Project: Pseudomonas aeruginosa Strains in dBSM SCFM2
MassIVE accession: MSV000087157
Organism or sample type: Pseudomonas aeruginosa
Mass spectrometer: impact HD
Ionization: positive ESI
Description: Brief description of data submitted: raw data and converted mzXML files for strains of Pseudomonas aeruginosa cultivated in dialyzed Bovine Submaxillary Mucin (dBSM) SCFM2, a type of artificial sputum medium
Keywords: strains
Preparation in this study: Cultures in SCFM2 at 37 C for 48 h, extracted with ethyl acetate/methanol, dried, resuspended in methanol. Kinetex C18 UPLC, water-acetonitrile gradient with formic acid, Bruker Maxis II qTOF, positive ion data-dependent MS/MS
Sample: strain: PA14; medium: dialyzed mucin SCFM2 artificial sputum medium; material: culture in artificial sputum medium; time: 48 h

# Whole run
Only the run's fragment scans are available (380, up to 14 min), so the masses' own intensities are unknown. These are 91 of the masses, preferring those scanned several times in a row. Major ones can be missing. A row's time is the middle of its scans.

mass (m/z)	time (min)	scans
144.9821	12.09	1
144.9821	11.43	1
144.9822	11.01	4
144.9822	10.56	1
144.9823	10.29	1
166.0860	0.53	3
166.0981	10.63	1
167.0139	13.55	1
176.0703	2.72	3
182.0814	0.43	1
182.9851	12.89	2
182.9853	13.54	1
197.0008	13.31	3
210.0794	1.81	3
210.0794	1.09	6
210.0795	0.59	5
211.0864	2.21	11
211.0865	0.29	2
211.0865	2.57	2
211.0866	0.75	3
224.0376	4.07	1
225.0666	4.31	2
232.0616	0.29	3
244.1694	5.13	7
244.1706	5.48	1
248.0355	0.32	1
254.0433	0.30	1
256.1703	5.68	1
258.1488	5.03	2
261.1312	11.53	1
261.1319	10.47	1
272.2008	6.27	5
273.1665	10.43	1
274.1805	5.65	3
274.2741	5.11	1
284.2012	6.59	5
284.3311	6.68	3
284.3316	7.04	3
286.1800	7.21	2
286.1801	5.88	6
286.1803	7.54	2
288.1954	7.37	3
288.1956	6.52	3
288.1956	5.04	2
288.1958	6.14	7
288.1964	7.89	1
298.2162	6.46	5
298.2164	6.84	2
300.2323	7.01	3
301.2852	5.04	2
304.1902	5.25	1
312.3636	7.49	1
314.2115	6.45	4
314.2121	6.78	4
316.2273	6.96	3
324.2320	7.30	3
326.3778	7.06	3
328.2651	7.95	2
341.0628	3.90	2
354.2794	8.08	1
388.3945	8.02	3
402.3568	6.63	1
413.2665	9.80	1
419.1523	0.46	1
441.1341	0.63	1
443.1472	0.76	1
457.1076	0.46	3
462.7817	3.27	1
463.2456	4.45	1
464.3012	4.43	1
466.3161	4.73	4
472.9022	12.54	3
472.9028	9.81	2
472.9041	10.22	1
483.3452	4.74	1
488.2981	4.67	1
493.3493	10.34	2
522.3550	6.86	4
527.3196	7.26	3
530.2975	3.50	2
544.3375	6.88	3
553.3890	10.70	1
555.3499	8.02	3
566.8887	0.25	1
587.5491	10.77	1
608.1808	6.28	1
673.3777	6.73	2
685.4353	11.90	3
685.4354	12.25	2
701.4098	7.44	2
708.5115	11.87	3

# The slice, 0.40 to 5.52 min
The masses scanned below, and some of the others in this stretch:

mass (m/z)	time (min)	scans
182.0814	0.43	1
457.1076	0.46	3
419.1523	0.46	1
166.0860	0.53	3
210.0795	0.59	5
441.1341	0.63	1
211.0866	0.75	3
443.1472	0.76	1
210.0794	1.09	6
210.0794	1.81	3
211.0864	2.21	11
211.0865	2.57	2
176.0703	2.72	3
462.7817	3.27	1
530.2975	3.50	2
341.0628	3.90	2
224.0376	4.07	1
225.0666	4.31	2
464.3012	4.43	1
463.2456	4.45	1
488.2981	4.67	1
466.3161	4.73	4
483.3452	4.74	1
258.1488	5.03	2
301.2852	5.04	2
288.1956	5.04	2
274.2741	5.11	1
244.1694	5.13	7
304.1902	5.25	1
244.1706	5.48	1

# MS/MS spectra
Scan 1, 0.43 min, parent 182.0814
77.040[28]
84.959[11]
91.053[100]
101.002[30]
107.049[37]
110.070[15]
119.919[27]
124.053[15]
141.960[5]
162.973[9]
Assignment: Precursor loses C2H5NO2 to 107.049. Composition C9H12NO3+; not identified further.

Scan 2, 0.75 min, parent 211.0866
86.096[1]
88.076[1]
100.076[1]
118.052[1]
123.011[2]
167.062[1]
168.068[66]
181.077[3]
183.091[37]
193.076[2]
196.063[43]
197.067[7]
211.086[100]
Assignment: Fragment formulas: 193.076 C13H9N2+, 183.091 C12H11N2+, 181.077 C12H9N2+. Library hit: Pyocyanin; C13H10N2O; [M+H]+; Cn1c2cccc(=O)c-2nc2ccccc21. Belongs to Diazanaphthalenes.

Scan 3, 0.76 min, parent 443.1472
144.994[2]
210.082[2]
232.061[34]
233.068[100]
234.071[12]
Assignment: Appears at about the same time as scan 2, and together they fit one molecule, C13H10N2O, as [M+H]+ there and [2M+Na]+ here. Likely Pyocyanin, C[n+]1c2ccccc2nc2c([O-])cccc21 (C13H10N2O, [2M+Na]+). Confidence 0.84. Likely class: Diazanaphthalenes. This ion alone may not settle the call.

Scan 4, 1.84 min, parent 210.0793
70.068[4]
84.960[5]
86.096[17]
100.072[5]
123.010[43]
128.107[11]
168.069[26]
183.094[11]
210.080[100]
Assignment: Composition C7H16NO4S+; not identified further. Confidence 0.97. Likely class: Organic sulfonic acids and derivatives.

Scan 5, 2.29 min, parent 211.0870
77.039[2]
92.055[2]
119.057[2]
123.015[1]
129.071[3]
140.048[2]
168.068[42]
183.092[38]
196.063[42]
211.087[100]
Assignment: Precursor loses CO to 183.092. Assigned ions: 183.092 C12H11N2+, 140.048 C10H6N+. Tentatively Pyocyanin, C[n+]1c2ccccc2nc2c([O-])cccc21 (C13H10N2O, [M+H]+). Confidence 0.61. Likely class: Diazanaphthalenes.
Structure candidates for C13H10N2O [M+H]+, most likely first:
0.61 Pyocyanin, C[n+]1c2ccccc2nc2c([O-])cccc21
0.39 other

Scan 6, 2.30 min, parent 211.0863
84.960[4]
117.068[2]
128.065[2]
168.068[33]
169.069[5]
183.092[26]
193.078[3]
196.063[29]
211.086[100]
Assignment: Precursor loses CO to 183.092. Tentatively Pyocyanin, C[n+]1c2ccccc2nc2c([O-])cccc21 (C13H10N2O, [M+H]+). Confidence 0.61. Likely class: Diazanaphthalenes.
Structure candidates for C13H10N2O [M+H]+, most likely first:
0.61 Pyocyanin, C[n+]1c2ccccc2nc2c([O-])cccc21
0.39 other

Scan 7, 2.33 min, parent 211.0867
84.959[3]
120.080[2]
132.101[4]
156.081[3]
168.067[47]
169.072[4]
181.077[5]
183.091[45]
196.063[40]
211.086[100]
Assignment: Precursor loses CO to 183.091. Tentatively Pyocyanin, C[n+]1c2ccccc2nc2c([O-])cccc21 (C13H10N2O, [M+H]+). Confidence 0.61. Likely class: Diazanaphthalenes.
Structure candidates for C13H10N2O [M+H]+, most likely first:
0.61 Pyocyanin, C[n+]1c2ccccc2nc2c([O-])cccc21
0.39 other

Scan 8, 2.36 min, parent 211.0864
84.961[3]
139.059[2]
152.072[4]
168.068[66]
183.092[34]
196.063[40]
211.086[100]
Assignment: Precursor loses CO to 183.092. Tentatively Pyocyanin, C[n+]1c2ccccc2nc2c([O-])cccc21 (C13H10N2O, [M+H]+). Confidence 0.61. Likely class: Diazanaphthalenes.
Structure candidates for C13H10N2O [M+H]+, most likely first:
0.61 Pyocyanin, C[n+]1c2ccccc2nc2c([O-])cccc21
0.39 other

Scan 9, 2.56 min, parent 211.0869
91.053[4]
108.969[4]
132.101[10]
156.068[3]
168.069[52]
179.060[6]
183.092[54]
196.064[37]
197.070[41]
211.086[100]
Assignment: Precursor loses CO to 183.092, CH4O to 179.060. Tentatively Pyocyanin, C[n+]1c2ccccc2nc2c([O-])cccc21 (C13H10N2O, [M+H]+). Confidence 0.56. Likely class: Diazanaphthalenes. A better scan would help confirm this.
Structure candidates for C13H10N2O [M+H]+, most likely first:
0.56 Pyocyanin, C[n+]1c2ccccc2nc2c([O-])cccc21
0.44 other

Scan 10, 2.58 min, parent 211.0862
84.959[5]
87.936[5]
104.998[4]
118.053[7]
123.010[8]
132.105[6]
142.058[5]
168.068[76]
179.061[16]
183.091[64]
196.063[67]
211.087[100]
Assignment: Precursor loses CO to 183.091, CH4O to 179.061. Fragments: 183.091 C12H11N2+, 179.061 C12H7N2+. Tentatively Pyocyanin, C[n+]1c2ccccc2nc2c([O-])cccc21 (C13H10N2O, [M+H]+). Confidence 0.60. Likely class: Diazanaphthalenes.
Structure candidates for C13H10N2O [M+H]+, most likely first:
0.60 Pyocyanin, C[n+]1c2ccccc2nc2c([O-])cccc21
0.40 other

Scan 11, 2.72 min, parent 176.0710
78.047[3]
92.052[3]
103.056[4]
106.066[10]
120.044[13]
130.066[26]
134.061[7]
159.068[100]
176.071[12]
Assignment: Precursor loses CH2O2 to 130.066. Tentative composition C10H10NO2+. This spectrum alone may not be enough to confirm it. Confidence 0.64.
Structure candidates for C10H9NO2 [M+H]+, most likely first:
0.10 Cc1cc(O)c2ccccc2[n+]1[O-] (in silico)
0.90 other

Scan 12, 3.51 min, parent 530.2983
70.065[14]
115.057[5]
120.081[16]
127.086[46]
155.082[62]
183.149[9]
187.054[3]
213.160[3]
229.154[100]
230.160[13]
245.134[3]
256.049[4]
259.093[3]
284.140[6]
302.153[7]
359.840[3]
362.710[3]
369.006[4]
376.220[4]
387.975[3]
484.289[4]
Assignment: C27H40N5O6+; most likely C27H39N5O6 as [M+H]+. No structure assigned. Confidence 0.98. Likely class: Polypeptides.
Structure candidates for C27H39N5O6 [M+H]+, most likely first:
0.49 CCC(C)C(NC(=O)C1CCCN1C(=O)C(Cc1ccccc1)NC(=O)C1CCCN1C(=O)CN)C(=O)O
0.21 CC(C)CC(NC(=O)C1CCCN1C(=O)C(Cc1ccccc1)NC(=O)C1CCCN1C(=O)CN)C(=O)O
0.30 other

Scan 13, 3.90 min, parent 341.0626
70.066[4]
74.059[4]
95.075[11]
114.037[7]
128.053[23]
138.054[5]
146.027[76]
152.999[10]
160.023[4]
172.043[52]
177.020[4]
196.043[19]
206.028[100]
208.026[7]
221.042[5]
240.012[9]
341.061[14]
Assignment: C14H17N2O4S2+; most likely C14H16N2O4S2 as [M+H]+. No structure assigned. Confidence 0.96. Likely class: Carboxylic acids and derivatives.

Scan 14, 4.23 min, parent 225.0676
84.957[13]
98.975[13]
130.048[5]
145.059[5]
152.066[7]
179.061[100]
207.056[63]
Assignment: Precursor loses H2O to 207.056, CH2O2 to 179.061. Formula candidates: C12H14ClO2+ 0.69; C11H14O3P+ 0.10. If right, neutral C12H13ClO2, [M+H]+. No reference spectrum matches.

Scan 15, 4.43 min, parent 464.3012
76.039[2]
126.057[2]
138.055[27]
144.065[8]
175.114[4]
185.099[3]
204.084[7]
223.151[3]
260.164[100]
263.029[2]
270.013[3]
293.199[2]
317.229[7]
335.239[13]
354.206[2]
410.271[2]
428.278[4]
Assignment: Small ions: 144.065 C6H10NO3+, 138.055 C7H8NO2+. Formula: undetermined. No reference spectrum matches.

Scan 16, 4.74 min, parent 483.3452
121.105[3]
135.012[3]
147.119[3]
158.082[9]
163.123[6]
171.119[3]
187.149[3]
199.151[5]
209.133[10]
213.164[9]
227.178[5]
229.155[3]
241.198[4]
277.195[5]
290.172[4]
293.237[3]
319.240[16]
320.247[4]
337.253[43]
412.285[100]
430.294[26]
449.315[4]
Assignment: Tentatively glycocholic acid, CC(CCC(=O)NCC(=O)O)C1CCC2C3C(O)CC4CC(O)CCC4(C)C3CC(O)C12C (C26H43NO6, [M+NH4]+). Confidence 0.67. Likely class: Steroids and steroid derivatives.
Structure candidates for C26H43NO6 [M+NH4]+, most likely first:
0.67 glycocholic acid, CC(CCC(=O)NCC(=O)O)C1CCC2C3C(O)CC4CC(O)CCC4(C)C3CC(O)C12C
0.05 glycohyocholic acid, CC(CCC(=O)NCC(=O)O)C1CCC2C3C(O)C(O)C4CC(O)CCC4(C)C3CCC12C
0.28 other

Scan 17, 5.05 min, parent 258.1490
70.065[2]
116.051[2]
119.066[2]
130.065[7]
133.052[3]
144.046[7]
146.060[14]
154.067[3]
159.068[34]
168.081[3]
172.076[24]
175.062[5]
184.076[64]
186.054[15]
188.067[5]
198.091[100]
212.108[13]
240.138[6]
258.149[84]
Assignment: Formula C16H19NO2 ([M+H]+), rings plus double bonds: 8. No structure assigned.

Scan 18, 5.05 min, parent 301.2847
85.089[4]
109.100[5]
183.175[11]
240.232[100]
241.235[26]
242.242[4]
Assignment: Likely lauramidopropyl dimethylamine oxide, CCCCCCCCCCCC(=O)NCCC[N+](C)(C)[O-] or a close isomer (C17H36N2O2, [M+H]+). Confidence 0.76. Likely class: Fatty Acyls.

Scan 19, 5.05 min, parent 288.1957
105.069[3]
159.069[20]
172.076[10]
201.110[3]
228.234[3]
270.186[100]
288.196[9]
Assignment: Composition C18H26NO2+; not identified further. A better scan would help confirm this.

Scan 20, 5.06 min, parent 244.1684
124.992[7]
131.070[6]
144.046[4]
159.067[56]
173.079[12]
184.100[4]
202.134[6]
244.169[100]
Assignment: C16H22NO+; most likely C16H21NO as [M+H]+. No structure assigned. Confidence 0.85. Likely class: Quinolines and derivatives. A better scan would help confirm this.
Structure candidates for C16H21NO [M+H]+, most likely first:
0.40 HHQ, CCCCCCCc1cc(=O)c2ccccc2[nH]1
0.03 2-(5-methylhexyl)-1H-quinolin-4-one, CC(C)CCCCc1cc(=O)c2ccccc2[nH]1
0.57 other

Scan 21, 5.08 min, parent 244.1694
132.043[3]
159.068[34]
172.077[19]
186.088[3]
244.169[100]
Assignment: C16H22NO+; most likely C16H21NO as [M+H]+. No structure assigned. Confidence 0.90. Likely class: Quinolines and derivatives. A better scan would help confirm this.
Structure candidates for C16H21NO [M+H]+, most likely first:
0.44 HHQ, CCCCCCCc1cc(=O)c2ccccc2[nH]1
0.03 2-(5-methylhexyl)-1H-quinolin-4-one, CC(C)CCCCc1cc(=O)c2ccccc2[nH]1
0.53 other

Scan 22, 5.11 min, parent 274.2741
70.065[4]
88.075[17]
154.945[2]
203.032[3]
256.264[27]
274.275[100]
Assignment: Assigned ions: 256.264 C16H34NO+, 88.075 C4H10NO+, 70.065 C4H8N+. C16H36NO2+; most likely C16H35NO2 as [M+H]+. No structure assigned. Confidence 0.97.
Structure candidates, most likely first:
0.38 Lauryldiethanolamine, CCCCCCCCCCCCN(CCO)CCO as [M+H]+
0.05 Palmitic acid, CCCCCCCCCCCCCCCC(=O)O as [M+NH4]+
0.57 other

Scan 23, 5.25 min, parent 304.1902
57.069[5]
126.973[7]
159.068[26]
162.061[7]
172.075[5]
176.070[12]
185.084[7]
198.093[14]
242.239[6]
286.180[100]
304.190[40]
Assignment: Fragment formulas: 286.180 C18H24NO2+, 176.070 C10H10NO2+, 172.075 C11H10NO+, 57.069 C4H9+. Composition C18H26NO3+; not identified further. Confidence 1.00. Likely class: Quinolines and derivatives.

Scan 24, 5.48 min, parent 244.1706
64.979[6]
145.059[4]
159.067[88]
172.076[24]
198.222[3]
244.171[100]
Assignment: Tentative composition C16H22NO+. A better scan would help confirm this. Confidence 0.53.
Structure candidates for C16H21NO [M+H]+, most likely first:
0.22 HHQ, CCCCCCCc1cc(=O)c2ccccc2[nH]1
0.78 other

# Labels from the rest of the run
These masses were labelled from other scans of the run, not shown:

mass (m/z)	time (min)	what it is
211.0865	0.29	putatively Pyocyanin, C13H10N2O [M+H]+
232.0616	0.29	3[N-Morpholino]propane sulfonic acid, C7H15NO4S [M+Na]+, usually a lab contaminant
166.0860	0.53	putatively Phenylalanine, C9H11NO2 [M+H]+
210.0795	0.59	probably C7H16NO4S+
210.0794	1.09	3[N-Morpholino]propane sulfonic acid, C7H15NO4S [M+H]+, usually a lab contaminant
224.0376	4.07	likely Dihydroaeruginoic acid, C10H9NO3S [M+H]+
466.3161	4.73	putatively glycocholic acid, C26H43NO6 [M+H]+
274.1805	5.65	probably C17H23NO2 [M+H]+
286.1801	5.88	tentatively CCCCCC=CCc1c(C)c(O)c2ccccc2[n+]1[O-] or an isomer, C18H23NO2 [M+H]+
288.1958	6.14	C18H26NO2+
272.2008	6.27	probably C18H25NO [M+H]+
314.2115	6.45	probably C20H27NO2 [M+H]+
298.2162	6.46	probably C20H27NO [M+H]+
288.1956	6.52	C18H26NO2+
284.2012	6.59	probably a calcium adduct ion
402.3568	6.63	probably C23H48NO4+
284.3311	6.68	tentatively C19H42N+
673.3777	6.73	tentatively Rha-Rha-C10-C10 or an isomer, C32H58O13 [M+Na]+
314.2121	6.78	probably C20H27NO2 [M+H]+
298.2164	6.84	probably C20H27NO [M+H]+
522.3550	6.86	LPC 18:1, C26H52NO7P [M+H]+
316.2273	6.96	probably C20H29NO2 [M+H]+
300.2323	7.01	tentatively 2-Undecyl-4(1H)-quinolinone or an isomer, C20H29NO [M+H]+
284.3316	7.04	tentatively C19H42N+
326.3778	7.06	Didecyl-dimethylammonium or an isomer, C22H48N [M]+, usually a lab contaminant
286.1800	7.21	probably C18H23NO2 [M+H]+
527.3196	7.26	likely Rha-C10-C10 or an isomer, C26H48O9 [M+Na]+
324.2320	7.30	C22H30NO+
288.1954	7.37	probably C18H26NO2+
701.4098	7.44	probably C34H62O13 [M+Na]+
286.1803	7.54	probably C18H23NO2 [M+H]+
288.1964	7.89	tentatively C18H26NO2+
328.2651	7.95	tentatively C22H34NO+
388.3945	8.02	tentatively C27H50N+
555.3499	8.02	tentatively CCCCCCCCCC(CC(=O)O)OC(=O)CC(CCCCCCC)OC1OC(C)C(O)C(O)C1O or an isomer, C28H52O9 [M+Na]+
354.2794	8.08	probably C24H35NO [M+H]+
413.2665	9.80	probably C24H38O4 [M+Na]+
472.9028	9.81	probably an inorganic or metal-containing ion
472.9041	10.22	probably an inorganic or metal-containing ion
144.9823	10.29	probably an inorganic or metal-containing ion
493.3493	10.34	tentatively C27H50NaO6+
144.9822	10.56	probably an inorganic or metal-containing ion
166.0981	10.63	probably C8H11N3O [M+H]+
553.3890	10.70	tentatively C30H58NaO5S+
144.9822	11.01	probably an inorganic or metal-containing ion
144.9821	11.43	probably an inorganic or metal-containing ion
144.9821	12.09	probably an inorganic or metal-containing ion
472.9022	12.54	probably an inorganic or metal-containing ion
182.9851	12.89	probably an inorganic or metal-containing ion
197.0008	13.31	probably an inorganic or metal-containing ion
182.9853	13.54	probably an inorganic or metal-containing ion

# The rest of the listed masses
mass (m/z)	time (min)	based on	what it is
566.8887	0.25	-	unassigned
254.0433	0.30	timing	probably [M+2Na-H]+ of the molecule that gives 232.0616 (3[N-Morpholino]propane sulfonic acid), usually a lab contaminant
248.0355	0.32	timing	probably [M+K]+ of the molecule that gives 232.0616 (3[N-Morpholino]propane sulfonic acid), usually a lab contaminant
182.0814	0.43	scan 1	probably C9H12NO3+
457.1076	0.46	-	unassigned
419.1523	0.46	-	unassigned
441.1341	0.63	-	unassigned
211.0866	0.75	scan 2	putatively Pyocyanin, C13H10N2O [M+H]+
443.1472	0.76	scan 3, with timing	probably [2M+Na]+ of the molecule that gives 211.0866 (putatively Pyocyanin)
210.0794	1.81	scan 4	C7H16NO4S+
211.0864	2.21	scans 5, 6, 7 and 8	tentatively Pyocyanin, C13H10N2O [M+H]+
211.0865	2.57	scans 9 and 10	tentatively Pyocyanin, C13H10N2O [M+H]+
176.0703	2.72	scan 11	tentatively C10H10NO2+
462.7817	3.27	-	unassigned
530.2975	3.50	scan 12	probably C27H39N5O6 [M+H]+
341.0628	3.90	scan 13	probably C14H16N2O4S2 [M+H]+
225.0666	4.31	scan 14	unassigned
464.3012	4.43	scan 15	unassigned
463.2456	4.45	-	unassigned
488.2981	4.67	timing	probably [M+Na]+ of the molecule that gives 466.3161 (putatively glycocholic acid)
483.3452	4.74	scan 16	tentatively glycocholic acid, C26H43NO6 [M+NH4]+
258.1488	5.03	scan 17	probably C16H19NO2 [M+H]+
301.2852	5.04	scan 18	likely lauramidopropyl dimethylamine oxide or an isomer, C17H36N2O2 [M+H]+, usually a lab contaminant
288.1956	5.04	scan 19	probably C18H26NO2+
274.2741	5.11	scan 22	probably C16H35NO2 [M+H]+
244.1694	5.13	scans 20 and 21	probably C16H21NO [M+H]+
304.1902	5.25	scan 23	C18H26NO3+
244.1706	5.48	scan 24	tentatively C16H22NO+
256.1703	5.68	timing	probably [M+H-H2O]+ of the molecule that gives 274.1805 (C17H23NO2)
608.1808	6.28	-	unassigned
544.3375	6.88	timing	probably [M+Na]+ of the molecule that gives 522.3550 (LPC 18:1)
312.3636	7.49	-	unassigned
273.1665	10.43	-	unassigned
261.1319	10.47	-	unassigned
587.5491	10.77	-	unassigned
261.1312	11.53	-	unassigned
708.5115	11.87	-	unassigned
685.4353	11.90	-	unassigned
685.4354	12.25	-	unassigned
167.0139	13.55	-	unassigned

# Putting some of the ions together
- At 0.29 min, 3 masses probably come from one molecule, 3[N-Morpholino]propane sulfonic acid (C7H15NO4S), usually a lab contaminant: 232.0616 [M+Na]+, 248.0355 [M+K]+ and 254.0433 [M+2Na-H]+.
- At 0.75 min, 2 masses probably come from one molecule, putatively Pyocyanin (C13H10N2O): 211.0866 [M+H]+ and 443.1472 [2M+Na]+.
- At 4.73 min, 2 masses probably come from one molecule, putatively glycocholic acid (C26H43NO6): 466.3161 [M+H]+ and 488.2981 [M+Na]+.
- At 5.65 min, 2 masses probably come from one molecule, C17H23NO2: 274.1805 [M+H]+ and 256.1703 [M+H-H2O]+.
- At 6.86 min, 2 masses probably come from one molecule, LPC 18:1 (C26H52NO7P): 522.3550 [M+H]+ and 544.3375 [M+Na]+.